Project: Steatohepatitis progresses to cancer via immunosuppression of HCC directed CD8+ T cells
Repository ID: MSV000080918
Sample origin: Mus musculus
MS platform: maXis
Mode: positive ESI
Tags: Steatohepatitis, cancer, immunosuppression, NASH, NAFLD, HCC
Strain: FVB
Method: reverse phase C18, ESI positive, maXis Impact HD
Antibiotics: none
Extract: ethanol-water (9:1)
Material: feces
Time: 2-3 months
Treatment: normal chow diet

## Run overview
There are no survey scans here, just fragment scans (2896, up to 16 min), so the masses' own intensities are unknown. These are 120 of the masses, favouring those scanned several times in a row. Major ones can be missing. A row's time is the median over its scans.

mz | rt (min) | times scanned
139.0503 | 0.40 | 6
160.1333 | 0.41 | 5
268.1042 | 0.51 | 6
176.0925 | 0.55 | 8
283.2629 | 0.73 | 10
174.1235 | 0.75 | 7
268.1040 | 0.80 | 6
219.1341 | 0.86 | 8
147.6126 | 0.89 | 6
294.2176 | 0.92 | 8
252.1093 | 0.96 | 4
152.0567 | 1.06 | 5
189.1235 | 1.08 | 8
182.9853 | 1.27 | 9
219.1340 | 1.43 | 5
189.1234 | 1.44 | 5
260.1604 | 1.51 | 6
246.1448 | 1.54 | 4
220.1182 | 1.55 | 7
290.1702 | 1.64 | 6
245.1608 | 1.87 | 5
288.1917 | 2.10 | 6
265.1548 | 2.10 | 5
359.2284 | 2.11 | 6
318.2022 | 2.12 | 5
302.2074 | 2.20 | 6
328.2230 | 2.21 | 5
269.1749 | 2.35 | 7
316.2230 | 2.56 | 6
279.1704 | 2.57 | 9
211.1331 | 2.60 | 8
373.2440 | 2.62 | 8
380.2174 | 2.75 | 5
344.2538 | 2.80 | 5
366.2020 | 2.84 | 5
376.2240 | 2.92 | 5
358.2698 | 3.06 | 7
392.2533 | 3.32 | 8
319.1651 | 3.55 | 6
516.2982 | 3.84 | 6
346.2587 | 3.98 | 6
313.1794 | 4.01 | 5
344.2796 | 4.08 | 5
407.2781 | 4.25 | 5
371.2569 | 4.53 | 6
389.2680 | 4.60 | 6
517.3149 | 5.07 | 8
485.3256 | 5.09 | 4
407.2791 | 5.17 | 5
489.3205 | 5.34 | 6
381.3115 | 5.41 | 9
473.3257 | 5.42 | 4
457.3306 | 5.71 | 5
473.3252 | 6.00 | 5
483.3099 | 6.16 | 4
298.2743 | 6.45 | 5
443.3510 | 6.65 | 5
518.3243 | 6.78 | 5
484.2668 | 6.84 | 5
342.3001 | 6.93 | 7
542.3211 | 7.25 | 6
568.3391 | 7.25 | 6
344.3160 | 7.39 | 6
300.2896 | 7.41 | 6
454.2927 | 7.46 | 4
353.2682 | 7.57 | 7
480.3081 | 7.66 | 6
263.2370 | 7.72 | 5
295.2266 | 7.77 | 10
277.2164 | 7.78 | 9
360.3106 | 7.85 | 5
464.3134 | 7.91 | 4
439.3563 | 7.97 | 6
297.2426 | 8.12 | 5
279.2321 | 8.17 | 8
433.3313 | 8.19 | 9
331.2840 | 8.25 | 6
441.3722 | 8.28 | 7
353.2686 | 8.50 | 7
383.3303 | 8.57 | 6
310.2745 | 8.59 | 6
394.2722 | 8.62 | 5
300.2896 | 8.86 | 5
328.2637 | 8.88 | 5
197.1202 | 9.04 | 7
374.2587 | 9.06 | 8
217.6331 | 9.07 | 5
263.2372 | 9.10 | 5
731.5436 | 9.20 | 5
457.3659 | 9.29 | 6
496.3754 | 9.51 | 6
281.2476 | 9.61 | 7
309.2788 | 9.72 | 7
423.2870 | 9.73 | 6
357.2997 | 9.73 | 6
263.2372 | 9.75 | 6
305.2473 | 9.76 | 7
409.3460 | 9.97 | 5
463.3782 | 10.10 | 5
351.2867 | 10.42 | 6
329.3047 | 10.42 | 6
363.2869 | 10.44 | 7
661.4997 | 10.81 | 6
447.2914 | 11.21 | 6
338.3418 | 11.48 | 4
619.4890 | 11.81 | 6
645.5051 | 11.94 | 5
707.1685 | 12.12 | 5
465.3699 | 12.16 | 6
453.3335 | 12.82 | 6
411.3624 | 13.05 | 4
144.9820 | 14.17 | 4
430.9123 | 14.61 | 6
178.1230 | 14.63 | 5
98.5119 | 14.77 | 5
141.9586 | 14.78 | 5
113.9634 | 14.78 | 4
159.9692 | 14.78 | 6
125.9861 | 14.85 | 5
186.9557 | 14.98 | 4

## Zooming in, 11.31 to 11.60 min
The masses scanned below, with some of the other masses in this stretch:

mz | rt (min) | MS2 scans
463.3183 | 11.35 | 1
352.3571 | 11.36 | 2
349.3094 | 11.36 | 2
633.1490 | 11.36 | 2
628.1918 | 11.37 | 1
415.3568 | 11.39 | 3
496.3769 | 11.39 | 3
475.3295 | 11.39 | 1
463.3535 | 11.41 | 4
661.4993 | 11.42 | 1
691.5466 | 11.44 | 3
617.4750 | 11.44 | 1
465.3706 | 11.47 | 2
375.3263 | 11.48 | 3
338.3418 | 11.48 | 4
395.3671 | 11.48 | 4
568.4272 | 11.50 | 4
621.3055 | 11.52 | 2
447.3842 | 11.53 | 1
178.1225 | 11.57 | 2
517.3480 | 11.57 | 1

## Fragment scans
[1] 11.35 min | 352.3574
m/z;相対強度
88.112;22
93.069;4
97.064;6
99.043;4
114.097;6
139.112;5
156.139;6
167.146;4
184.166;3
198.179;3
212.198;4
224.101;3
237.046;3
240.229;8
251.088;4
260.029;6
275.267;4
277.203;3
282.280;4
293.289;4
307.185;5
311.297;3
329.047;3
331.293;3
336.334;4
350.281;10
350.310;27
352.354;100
Fragments with one fitting formula: 156.139 C9H18NO+, 88.112 C5H14N+.

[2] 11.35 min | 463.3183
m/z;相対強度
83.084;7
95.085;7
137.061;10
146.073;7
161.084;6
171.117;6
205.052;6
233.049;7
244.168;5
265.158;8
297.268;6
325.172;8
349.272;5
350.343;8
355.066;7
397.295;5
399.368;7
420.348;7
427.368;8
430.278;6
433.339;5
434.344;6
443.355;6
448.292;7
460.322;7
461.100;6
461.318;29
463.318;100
Best ion formula, uncertain: C29H44NaO3+. Another ion of the same compound would help confirm this.

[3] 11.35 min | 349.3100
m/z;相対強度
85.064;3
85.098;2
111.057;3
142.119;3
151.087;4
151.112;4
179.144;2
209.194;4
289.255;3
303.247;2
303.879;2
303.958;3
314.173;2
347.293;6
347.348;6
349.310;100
Best ion formula, uncertain: C23H41O2+. A better scan would help confirm this.

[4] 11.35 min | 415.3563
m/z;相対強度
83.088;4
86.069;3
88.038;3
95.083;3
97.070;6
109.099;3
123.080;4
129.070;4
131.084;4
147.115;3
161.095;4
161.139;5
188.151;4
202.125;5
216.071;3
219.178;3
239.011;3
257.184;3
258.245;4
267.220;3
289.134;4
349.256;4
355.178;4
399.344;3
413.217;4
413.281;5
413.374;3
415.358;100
Best ion formula, uncertain: C28H47O2+. A better scan would help confirm this.

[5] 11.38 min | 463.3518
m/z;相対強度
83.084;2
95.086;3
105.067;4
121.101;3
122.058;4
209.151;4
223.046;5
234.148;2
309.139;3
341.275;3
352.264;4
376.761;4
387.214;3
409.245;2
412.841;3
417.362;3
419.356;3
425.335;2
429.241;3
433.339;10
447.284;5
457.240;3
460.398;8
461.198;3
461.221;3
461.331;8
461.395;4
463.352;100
Fragments with one fitting formula: 121.101 C9H13+, 95.086 C7H11+.

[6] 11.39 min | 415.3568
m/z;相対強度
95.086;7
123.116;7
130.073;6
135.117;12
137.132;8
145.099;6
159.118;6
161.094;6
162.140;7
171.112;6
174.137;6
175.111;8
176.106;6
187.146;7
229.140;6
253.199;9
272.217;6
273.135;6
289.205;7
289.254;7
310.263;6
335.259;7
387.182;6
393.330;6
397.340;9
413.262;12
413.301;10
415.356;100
Best ion formula, uncertain: C28H47O2+.

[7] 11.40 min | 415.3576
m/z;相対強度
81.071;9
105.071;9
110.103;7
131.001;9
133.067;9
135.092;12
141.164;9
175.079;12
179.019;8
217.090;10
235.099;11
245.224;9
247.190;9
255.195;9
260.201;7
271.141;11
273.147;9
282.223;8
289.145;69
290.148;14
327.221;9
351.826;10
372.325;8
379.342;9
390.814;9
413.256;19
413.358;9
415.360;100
Best ion formula, uncertain: C28H47O2+. A better scan would help confirm this. Some main peaks are unassigned, so the spectrum may be mixed.

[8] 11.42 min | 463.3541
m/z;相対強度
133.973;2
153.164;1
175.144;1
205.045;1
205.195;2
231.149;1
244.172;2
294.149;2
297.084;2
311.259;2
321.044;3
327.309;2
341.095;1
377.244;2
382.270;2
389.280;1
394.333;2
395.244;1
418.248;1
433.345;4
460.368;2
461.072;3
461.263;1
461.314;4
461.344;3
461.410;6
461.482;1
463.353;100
Best ion formula, uncertain: C30H48NaO2+. Another ion of the same compound would help confirm this.

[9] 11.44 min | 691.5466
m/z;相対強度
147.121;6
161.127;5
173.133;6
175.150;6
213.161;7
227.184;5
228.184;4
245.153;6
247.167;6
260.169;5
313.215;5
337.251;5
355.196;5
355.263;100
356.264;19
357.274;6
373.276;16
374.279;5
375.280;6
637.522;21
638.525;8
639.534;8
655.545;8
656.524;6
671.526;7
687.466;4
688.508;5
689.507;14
Best ion formula, uncertain: C42H75O7+. A better scan would help confirm this. (p = 0.72).
Fragment ions: 173.133 C13H17+; 245.153 C16H21O2+; 313.215 C21H29O2+; 337.251 C24H33O+; 355.263 C24H35O2+; 373.276 C24H37O3+; 637.522 C42H69O4+

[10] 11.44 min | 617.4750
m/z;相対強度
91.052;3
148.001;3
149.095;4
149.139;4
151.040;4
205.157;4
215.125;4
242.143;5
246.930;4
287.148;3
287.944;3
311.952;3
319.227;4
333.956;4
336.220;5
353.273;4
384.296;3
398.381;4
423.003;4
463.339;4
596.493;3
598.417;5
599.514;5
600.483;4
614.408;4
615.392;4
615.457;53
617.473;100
Best ion formula, uncertain: C36H66NaO6+.

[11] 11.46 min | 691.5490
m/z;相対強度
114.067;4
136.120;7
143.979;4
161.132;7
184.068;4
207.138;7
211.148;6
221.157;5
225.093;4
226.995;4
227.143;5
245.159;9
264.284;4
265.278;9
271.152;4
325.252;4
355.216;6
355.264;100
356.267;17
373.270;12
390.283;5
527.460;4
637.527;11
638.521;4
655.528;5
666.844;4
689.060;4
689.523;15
Best ion formula, uncertain: C42H75O7+. A better scan would help confirm this. (p = 0.73).
Fragment ions: 161.132 C12H17+; 207.138 C13H19O2+; 211.148 C16H19+; 227.143 C16H19O+; 271.152 C14H23O5+; 325.252 C23H33O+; 355.264 C24H35O2+; 527.460 C39H59+; 655.528 C42H71O5+

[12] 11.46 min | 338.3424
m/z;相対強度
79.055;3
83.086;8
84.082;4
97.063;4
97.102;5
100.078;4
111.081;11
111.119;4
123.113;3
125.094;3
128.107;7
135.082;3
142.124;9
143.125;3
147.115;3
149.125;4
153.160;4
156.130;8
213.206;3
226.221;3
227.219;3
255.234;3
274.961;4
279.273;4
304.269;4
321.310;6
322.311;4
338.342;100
Best ion formula, uncertain: C22H44NO+.

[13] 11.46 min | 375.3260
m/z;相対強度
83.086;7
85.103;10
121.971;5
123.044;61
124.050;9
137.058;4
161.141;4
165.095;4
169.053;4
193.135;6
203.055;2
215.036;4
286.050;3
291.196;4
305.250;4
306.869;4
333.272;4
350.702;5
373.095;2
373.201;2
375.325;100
Tentatively 5-[(Z)-nonadec-12-enyl]benzene-1,3-diol, CCCCCCC=CCCCCCCCCCCCc1cc(O)cc(O)c1 or a related isomer (C25H42O2, [M+H]+). (p = 0.50).
Fragment ions: 83.086 C6H11+; 123.044 C7H7O2+; 375.325 C25H43O2+ (precursor)

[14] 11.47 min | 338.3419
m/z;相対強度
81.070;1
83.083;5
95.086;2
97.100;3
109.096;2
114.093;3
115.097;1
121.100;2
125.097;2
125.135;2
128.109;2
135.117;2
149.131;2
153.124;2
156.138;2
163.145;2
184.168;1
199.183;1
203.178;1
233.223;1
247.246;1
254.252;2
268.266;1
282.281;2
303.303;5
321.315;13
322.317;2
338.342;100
Probably FA 22:1 amide, C22H43NO, as [M+H]+.

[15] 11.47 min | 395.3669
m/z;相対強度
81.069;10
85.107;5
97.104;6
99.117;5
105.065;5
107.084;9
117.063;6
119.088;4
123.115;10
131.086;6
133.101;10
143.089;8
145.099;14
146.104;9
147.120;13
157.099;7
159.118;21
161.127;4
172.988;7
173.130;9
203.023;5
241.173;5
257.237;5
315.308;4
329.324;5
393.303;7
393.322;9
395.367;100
Best ion formula, uncertain: C29H47+.

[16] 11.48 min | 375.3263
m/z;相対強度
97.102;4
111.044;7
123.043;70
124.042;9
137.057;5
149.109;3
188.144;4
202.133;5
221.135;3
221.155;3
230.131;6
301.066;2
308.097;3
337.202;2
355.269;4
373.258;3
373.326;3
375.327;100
Best ion formula, uncertain: C25H43O2+. A better scan would help confirm this.

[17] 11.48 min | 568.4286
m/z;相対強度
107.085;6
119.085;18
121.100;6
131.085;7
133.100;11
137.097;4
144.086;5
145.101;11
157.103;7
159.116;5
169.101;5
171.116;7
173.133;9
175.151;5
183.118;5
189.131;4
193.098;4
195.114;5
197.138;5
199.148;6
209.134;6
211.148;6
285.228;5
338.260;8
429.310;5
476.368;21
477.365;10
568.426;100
Precursor loses C3H9NO2 to 477.365. Fragments with one fitting formula: 173.133 C13H17+, 171.116 C13H15+, 169.101 C13H13+, 145.101 C11H13+, 137.097 C9H13O+, 131.085 C10H11+, 107.085 C8H11+.

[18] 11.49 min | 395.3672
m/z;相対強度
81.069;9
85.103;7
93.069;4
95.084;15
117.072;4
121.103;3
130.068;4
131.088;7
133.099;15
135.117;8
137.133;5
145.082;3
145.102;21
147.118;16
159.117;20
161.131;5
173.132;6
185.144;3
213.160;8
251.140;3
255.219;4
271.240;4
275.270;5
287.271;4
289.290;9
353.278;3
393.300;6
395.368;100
Best ion formula, uncertain: C29H47+.

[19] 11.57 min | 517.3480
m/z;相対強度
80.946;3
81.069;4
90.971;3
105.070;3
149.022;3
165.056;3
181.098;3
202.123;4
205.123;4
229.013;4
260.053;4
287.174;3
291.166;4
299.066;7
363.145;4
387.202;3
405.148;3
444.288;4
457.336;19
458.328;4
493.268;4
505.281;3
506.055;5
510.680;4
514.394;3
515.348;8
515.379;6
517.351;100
Best ion formula, uncertain: C29H50NaO6+. A better scan would help confirm this.

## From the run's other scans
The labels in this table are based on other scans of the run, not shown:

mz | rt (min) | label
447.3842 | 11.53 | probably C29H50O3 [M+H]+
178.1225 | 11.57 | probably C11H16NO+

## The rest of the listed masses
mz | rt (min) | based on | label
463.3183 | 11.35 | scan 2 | tentatively C29H44NaO3+
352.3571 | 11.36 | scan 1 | unassigned
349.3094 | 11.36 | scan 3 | tentatively C23H41O2+
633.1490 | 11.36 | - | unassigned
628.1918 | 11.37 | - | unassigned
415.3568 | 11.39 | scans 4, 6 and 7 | tentatively C28H47O2+
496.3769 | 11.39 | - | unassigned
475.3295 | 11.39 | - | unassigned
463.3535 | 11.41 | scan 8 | tentatively C30H48NaO2+
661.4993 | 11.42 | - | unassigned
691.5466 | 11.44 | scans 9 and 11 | tentatively C42H75O7+
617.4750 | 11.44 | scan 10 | tentatively C36H66NaO6+
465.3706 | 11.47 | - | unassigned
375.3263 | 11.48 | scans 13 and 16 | tentatively 5-[(Z)-nonadec-12-enyl]benzene-1,3-diol or an isomer, C25H42O2 [M+H]+
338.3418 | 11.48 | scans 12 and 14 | likely FA 22:1 amide, C22H43NO [M+H]+, usually a lab contaminant
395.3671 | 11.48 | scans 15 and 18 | tentatively C29H47+
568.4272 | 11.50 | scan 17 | unassigned
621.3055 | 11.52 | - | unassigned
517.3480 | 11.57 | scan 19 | tentatively C29H50NaO6+